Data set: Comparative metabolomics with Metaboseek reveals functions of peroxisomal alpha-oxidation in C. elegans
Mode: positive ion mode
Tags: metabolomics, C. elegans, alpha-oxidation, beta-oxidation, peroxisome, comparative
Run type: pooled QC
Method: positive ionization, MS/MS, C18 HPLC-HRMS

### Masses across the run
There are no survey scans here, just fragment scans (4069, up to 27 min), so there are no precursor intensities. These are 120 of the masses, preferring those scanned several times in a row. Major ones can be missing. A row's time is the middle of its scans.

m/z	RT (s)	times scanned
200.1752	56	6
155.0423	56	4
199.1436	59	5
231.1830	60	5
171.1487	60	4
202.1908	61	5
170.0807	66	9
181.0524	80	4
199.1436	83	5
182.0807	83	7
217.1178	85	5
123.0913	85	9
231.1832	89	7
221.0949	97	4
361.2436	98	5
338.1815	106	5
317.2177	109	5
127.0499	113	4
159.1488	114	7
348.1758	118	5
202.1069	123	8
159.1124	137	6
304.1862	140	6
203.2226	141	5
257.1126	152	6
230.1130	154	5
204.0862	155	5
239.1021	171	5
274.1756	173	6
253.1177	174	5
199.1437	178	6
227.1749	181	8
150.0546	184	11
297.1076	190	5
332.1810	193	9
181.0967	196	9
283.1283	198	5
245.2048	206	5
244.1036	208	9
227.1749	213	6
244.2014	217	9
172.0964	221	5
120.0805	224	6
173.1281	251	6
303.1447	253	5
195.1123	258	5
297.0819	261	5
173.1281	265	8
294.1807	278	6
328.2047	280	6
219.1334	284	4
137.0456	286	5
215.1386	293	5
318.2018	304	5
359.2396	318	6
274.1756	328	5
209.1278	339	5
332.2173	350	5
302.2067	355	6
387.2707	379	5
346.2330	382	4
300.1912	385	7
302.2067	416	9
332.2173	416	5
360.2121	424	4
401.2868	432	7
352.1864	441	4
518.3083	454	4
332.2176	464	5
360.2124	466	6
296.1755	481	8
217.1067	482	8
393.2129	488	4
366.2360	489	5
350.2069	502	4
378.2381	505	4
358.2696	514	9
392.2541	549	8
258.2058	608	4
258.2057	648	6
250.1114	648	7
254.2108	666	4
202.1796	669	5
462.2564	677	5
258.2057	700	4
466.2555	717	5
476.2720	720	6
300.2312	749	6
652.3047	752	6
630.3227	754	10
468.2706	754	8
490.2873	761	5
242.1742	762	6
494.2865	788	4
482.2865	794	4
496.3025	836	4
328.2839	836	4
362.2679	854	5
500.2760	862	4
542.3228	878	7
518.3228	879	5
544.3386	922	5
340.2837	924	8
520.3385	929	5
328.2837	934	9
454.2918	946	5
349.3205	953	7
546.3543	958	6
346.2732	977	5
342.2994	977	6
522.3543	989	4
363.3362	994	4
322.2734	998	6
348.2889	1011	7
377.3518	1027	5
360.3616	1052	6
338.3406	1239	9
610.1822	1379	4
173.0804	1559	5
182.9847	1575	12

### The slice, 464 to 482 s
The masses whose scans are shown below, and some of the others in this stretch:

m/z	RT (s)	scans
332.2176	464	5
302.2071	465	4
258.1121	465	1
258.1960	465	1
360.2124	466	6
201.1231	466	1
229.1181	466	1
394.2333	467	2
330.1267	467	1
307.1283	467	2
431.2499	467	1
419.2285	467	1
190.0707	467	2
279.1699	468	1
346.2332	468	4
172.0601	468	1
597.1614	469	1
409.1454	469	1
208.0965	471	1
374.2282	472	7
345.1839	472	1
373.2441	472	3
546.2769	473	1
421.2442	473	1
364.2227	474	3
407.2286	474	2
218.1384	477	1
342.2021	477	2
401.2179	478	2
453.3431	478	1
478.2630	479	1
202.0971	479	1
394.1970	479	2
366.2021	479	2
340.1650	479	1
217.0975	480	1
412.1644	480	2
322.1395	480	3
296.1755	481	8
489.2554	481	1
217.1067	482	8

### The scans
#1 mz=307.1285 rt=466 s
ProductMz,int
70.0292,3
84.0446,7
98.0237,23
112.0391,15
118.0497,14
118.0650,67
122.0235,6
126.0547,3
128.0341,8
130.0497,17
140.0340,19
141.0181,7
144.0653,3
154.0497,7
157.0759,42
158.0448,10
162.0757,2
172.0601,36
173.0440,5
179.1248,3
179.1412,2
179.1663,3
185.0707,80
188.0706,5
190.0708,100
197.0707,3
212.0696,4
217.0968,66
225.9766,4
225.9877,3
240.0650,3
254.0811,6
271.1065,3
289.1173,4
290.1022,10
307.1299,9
Likely formula C15H18N2O5 ([M+H]+, ion C15H19N2O5+). Estimated probability 0.99.
Annotated peaks:
- 307.1299: C15H19N2O5+ (precursor)
- 290.1022: C15H16NO5+ (NH3 lost)
- 254.0811: C15H12NO3+ (2 H2O + NH3 lost)
- 217.0968: C12H13N2O2+ (C3H6O3 lost)
- 190.0708: C7H12NO5+
- 188.0706: C11H10NO2+
- 185.0707: C11H9N2O+
- 173.0440: C7H9O5+
- 172.0601: C7H10NO4+
- 158.0448: C6H8NO4+
- 157.0759: C10H9N2+
- 154.0497: C7H8NO3+
- 141.0181: C6H5O4+
- 140.0340: C6H6NO3+
- 130.0497: C5H8NO3+
- 128.0341: C5H6NO3+
- 122.0235: C6H4NO2+
- 118.0650: C8H8N+
- 118.0497: C4H8NO3+
- 112.0391: C5H6NO2+
- 98.0237: C4H4NO2+
- 84.0446: C4H6NO+

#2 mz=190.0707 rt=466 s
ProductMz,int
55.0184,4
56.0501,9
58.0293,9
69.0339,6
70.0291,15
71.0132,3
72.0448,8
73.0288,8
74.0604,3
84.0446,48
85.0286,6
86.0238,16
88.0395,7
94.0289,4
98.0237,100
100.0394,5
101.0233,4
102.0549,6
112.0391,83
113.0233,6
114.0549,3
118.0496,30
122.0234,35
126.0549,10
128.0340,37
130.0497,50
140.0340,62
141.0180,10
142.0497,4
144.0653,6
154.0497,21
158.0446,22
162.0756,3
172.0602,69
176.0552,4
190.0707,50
Composition C7H12NO5+; not identified further. Estimated probability 1.00.
Annotated peaks:
- 190.0707: C7H12NO5+ (precursor)
- 172.0602: C7H10NO4+ (H2O lost)
- 158.0446: C6H8NO4+ (CH4O lost)
- 154.0497: C7H8NO3+ (2 H2O lost)
- 144.0653: C6H10NO3+ (CH2O2 lost)
- 141.0180: C6H5O4+
- 140.0340: C6H6NO3+
- 130.0497: C5H8NO3+ (C2H4O2 lost)
- 128.0340: C5H6NO3+ (C2H6O2 lost)
- 126.0549: C6H8NO2+ (CH2O2 + H2O lost)
- 122.0234: C6H4NO2+
- 118.0496: C4H8NO3+ (C3H4O2 lost)
- 113.0233: C5H5O3+ (C2H7NO2 lost)
- 112.0391: C5H6NO2+ (C2H6O3 lost)
- 102.0549: C4H8NO2+ (C3H4O3 lost)
- 101.0233: C4H5O3+ (C3H7NO2 lost)
- 100.0394: C4H6NO2+ (C3H6O3 lost)
- 98.0237: C4H4NO2+ (C3H8O3 lost)
- 94.0289: C5H4NO+
- 88.0395: C3H6NO2+
- 86.0238: C3H4NO2+
- 85.0286: C4H5O2+
- 84.0446: C4H6NO+
- 73.0288: C3H5O2+
- 72.0448: C3H6NO+
- 70.0291: C3H4NO+
- 69.0339: C4H5O+
- 58.0293: C2H4NO+
- 56.0501: C3H6N+

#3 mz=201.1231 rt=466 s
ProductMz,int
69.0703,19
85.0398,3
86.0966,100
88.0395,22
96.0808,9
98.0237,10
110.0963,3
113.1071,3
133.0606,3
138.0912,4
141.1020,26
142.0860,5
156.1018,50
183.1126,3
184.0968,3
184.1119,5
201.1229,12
Best ion formula, uncertain: C9H17N2O3+. Estimated probability 0.89.
Annotated peaks:
- 201.1229: C9H17N2O3+ (precursor)
- 156.1018: C8H14NO2+ (CH3NO lost)
- 142.0860: C7H12NO2+ (C2H5NO lost)
- 141.1020: C7H13N2O+ (C2H4O2 lost)
- 138.0912: C8H12NO+ (CH5NO2 lost)
- 98.0237: C4H4NO2+
- 96.0808: C6H10N+
- 88.0395: C3H6NO2+
- 86.0966: C5H12N+
- 69.0703: C5H9+

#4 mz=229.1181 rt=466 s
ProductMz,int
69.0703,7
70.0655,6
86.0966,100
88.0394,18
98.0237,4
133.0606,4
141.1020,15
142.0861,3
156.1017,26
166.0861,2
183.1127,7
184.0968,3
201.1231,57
Composition C10H17N2O4+; not identified further. Estimated probability 1.00.
Annotated peaks:
- 201.1231: C9H17N2O3+ (CO lost)
- 183.1127: C9H15N2O2+ (CH2O2 lost)
- 156.1017: C8H14NO2+ (C2H3NO2 lost)
- 141.1020: C7H13N2O+ (C3H4O3 lost)
- 133.0606: C4H9N2O3+ (C6H8O lost)
- 88.0394: C3H6NO2+
- 86.0966: C5H12N+
- 70.0655: C4H8N+
- 69.0703: C5H9+
Ranked candidates:
- CC(C)CC1NC(=O)C(CC(=O)O)NC1=O as [M+H]+, p=12%
- Asp-Ile, CCC(C)C(NC(=O)C(N)CC(=O)O)C(=O)O as [M+H-H2O]+, p=5%
- aspartylleucine, CC(C)CC(NC(=O)C(N)CC(=O)O)C(=O)O as [M+H-H2O]+, p=4%
- something else, p=79%

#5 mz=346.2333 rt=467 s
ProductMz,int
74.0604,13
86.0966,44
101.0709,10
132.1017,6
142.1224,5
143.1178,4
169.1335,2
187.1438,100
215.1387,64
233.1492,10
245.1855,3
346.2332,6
Likely formula C16H31N3O5 ([M+H]+, ion C16H32N3O5+). Estimated probability 1.00.
Annotated peaks:
- 346.2332: C16H32N3O5+ (precursor)
- 233.1492: C10H21N2O4+
- 215.1387: C10H19N2O3+
- 187.1438: C9H19N2O2+
- 142.1224: C8H16NO+
- 132.1017: C6H14NO2+
- 101.0709: C4H9N2O+
- 86.0966: C5H12N+
- 74.0604: C3H8NO+
Ranked candidates for C16H31N3O5 [M+H]+:
- Thr-Ile-Ile, CCC(C)C(NC(=O)C(NC(=O)C(N)C(C)O)C(C)CC)C(=O)O, p=13%
- Thr-Ile-Leu, CCC(C)C(NC(=O)C(N)C(C)O)C(=O)NC(CC(C)C)C(=O)O, p=7%
- Thr-Leu-Ile, CCC(C)C(NC(=O)C(CC(C)C)NC(=O)C(N)C(C)O)C(=O)O, p=5%
- something else, p=75%

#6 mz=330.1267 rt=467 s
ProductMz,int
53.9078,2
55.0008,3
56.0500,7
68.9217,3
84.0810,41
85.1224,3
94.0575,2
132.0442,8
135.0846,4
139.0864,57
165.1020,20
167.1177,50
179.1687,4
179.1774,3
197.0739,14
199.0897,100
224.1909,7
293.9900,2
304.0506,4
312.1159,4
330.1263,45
Ranked ion formulas (unconfirmed): C17H20N3O2S+, score 0.85. If right, neutral C17H19N3O2S, [M+H]+. If C17H20N3O2S+: assigned ions: 199.0897 C9H15N2OS+, 197.0739 C9H13N2OS+, 167.1177 C9H15N2O+, 165.1020 C9H13N2O+, 139.0864 C7H11N2O+, 132.0442 C8H6NO+, 84.0810 C5H10N+, 56.0500 C3H6N+.

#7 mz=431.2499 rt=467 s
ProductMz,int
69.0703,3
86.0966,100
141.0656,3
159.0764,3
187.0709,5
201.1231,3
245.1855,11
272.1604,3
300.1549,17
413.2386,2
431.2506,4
Likely formula C19H34N4O7 ([M+H]+, ion C19H35N4O7+). Estimated probability 0.91.
Annotated peaks:
- 431.2506: C19H35N4O7+ (precursor)
- 300.1549: C13H22N3O5+
- 245.1855: C12H25N2O3+
- 187.0709: C7H11N2O4+
- 86.0966: C5H12N+

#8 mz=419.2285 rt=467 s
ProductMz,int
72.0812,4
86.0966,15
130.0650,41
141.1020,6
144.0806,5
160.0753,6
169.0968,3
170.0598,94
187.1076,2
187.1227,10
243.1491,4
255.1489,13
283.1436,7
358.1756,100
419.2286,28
Likely formula C21H30N4O5 ([M+H]+, ion C21H31N4O5+). Estimated probability 0.86. Class: Carboxylic acids and derivatives.
Annotated peaks:
- 419.2286: C21H31N4O5+ (precursor)
- 358.1756: C19H24N3O4+ (C2H7NO lost)
- 283.1436: C17H19N2O2+
- 255.1489: C16H19N2O+
- 187.1227: C12H15N2+
- 170.0598: C11H8NO+
- 160.0753: C10H10NO+
- 144.0806: C10H10N+
- 141.1020: C7H13N2O+
- 130.0650: C9H8N+
- 86.0966: C5H12N+
- 72.0812: C4H10N+
Ranked candidates for C21H30N4O5 [M+H]+:
- CC(C)CC(NC(=O)C(Cc1c[nH]c2ccccc12)[N+](C)(C)[O-])C(=O)NCC(=O)O (in silico), p=12%
- something else, p=88%

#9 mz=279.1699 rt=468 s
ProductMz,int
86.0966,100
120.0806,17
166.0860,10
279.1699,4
Tentatively H-Leu-Phe-OH, CC(C)CC(N)C(=O)NC(Cc1ccccc1)C(=O)O or a related isomer (C15H22N2O3, [M+H]+). Estimated probability 0.53. Class: Carboxylic acids and derivatives.
Annotated peaks:
- 279.1699: C15H23N2O3+ (precursor)
- 166.0860: C9H12NO2+
- 120.0806: C8H10N+
- 86.0966: C5H12N+

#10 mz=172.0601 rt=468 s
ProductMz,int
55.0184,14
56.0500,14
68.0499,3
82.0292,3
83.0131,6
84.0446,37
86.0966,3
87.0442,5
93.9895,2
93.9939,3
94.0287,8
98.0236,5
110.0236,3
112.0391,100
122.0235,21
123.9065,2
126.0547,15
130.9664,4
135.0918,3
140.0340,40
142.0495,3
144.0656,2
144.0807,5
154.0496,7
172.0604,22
Composition C7H10NO4+; not identified further. Estimated probability 0.98.
Annotated peaks:
- 172.0604: C7H10NO4+ (precursor)
- 154.0496: C7H8NO3+ (H2O lost)
- 140.0340: C6H6NO3+ (CH4O lost)
- 126.0547: C6H8NO2+ (CH2O2 lost)
- 122.0235: C6H4NO2+
- 112.0391: C5H6NO2+ (C2H4O2 lost)
- 98.0236: C4H4NO2+ (C3H6O2 lost)
- 94.0287: C5H4NO+ (C2H6O3 lost)
- 87.0442: C4H7O2+ (C3H3NO2 lost)
- 84.0446: C4H6NO+ (C3H4O3 lost)
- 83.0131: C4H3O2+ (C3H7NO2 lost)
- 56.0500: C3H6N+
- 55.0184: C3H3O+

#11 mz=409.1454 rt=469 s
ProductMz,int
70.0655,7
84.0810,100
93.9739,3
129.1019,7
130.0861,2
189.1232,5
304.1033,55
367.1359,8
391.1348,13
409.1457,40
Mass differences fit H2O to 391.1348. Ranked ion formulas (unconfirmed): C16H21N6O7+, score 0.54. If right, neutral C16H20N6O7, [M+H]+. If C16H21N6O7+: peaks explained: 391.1348 C16H19N6O6+, 367.1359 C14H19N6O6+, 304.1033 C13H14N5O4+, 189.1232 C8H17N2O3+, 129.1019 C6H13N2O+, 84.0810 C5H10N+, 70.0655 C4H8N+.

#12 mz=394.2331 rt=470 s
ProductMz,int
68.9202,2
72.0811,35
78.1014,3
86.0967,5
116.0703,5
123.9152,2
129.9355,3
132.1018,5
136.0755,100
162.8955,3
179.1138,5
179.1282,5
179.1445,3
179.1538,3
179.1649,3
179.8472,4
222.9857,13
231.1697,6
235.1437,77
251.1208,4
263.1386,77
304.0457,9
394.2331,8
Likely formula C20H31N3O5 ([M+H]+, ion C20H32N3O5+). Estimated probability 0.94.
Annotated peaks:
- 394.2331: C20H32N3O5+ (precursor)
- 263.1386: C14H19N2O3+
- 235.1437: C13H19N2O2+
- 231.1697: C11H23N2O3+
- 179.1282: C8H19O4+
- 136.0755: C8H10NO+
- 132.1018: C6H14NO2+
- 116.0703: C5H10NO2+
- 86.0967: C5H12N+
- 72.0811: C4H10N+
Ranked candidates for C20H31N3O5 [M+H]+:
- Tyr-Val-Leu, CC(C)CC(NC(=O)C(NC(=O)C(N)Cc1ccc(O)cc1)C(C)C)C(=O)O, p=11%
- Tyr-Val-Ile, CCC(C)C(NC(=O)C(NC(=O)C(N)Cc1ccc(O)cc1)C(C)C)C(=O)O, p=7%
- something else, p=82%

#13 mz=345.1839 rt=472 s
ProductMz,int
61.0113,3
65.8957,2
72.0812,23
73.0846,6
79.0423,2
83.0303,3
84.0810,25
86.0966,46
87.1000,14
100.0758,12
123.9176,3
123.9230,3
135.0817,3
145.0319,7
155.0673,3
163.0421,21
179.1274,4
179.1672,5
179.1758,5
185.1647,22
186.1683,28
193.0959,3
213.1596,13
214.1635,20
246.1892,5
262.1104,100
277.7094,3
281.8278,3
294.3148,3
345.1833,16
Best ion formula, uncertain: C16H29N2O4S+. Another ion of the same compound would help confirm this. Estimated probability 0.86.
Annotated peaks:
- 345.1833: C16H29N2O4S+ (precursor)
- 262.1104: C11H20NO4S+ (C5H9N lost)
- 213.1596: C11H21N2O2+
- 185.1647: C10H21N2O+
- 179.1274: C8H19O4+
- 163.0421: C6H11O3S+
- 145.0319: C6H9O2S+
- 100.0758: C5H10NO+
- 86.0966: C5H12N+
- 84.0810: C5H10N+
- 72.0812: C4H10N+

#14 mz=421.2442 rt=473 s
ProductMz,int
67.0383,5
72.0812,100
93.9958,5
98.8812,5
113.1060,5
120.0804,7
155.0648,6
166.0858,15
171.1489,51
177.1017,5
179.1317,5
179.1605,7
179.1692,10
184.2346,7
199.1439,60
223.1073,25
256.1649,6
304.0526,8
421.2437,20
Low-mass fragments fit 171.1489 C9H19N2O+, 120.0804 C8H10N+.

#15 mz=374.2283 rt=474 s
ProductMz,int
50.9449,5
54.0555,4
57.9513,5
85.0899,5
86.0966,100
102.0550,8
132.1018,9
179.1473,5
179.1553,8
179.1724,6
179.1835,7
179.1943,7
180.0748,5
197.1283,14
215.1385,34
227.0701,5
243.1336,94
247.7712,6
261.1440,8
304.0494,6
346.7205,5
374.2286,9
Likely formula C17H31N3O6 ([M+H]+, ion C17H32N3O6+). Estimated probability 0.90.
Annotated peaks:
- 374.2286: C17H32N3O6+ (precursor)
- 261.1440: C11H21N2O5+
- 243.1336: C11H19N2O4+
- 215.1385: C10H19N2O3+
- 197.1283: C10H17N2O2+
- 132.1018: C6H14NO2+
- 102.0550: C4H8NO2+
- 86.0966: C5H12N+

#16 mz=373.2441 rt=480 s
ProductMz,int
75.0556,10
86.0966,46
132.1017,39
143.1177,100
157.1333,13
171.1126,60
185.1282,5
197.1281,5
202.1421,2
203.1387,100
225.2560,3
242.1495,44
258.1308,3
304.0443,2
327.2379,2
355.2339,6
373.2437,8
Likely formula C17H32N4O5 ([M+H]+, ion C17H33N4O5+). Estimated probability 0.99.
Annotated peaks:
- 373.2437: C17H33N4O5+ (precursor)
- 355.2339: C17H31N4O4+ (H2O lost)
- 242.1495: C11H20N3O3+
- 203.1387: C9H19N2O3+
- 197.1281: C10H17N2O2+
- 185.1282: C9H17N2O2+
- 171.1126: C8H15N2O2+
- 157.1333: C8H17N2O+
- 143.1177: C7H15N2O+
- 132.1017: C6H14NO2+
- 86.0966: C5H12N+
- 75.0556: C2H7N2O+

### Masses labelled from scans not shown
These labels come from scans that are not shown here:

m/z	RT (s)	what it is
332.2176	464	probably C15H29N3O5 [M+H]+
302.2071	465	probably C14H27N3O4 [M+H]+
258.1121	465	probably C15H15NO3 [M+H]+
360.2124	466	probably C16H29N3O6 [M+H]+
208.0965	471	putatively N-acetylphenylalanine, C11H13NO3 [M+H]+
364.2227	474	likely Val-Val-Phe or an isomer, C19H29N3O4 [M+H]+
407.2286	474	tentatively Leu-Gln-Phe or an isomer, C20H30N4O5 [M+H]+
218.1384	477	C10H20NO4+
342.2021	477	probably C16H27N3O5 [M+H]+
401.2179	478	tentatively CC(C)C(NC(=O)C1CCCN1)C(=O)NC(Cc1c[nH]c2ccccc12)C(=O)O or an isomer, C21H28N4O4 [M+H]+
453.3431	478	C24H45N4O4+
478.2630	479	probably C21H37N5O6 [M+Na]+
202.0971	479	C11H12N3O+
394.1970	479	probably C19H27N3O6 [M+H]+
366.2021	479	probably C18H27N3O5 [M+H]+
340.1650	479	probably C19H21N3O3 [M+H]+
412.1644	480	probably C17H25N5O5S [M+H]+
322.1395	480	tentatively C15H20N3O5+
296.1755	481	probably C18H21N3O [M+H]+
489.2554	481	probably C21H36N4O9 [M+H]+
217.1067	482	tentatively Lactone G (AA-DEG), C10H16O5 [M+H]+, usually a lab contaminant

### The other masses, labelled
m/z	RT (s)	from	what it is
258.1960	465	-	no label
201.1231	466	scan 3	tentatively C9H17N2O3+
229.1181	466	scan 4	C10H17N2O4+
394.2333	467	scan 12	probably C20H31N3O5 [M+H]+
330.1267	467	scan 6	no label
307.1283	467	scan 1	probably C15H18N2O5 [M+H]+
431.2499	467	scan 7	probably C19H34N4O7 [M+H]+
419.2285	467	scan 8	probably C21H30N4O5 [M+H]+
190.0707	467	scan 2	C7H12NO5+
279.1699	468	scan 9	tentatively H-Leu-Phe-OH or an isomer, C15H22N2O3 [M+H]+
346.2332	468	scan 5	probably C16H31N3O5 [M+H]+
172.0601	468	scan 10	C7H10NO4+
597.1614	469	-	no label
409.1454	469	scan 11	no label
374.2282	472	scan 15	probably C17H31N3O6 [M+H]+
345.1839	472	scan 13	tentatively C16H29N2O4S+
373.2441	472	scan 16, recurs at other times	probably C17H32N4O5 [M+H]+ (perhaps background, or a peak's tail)
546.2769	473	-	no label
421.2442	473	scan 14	no label
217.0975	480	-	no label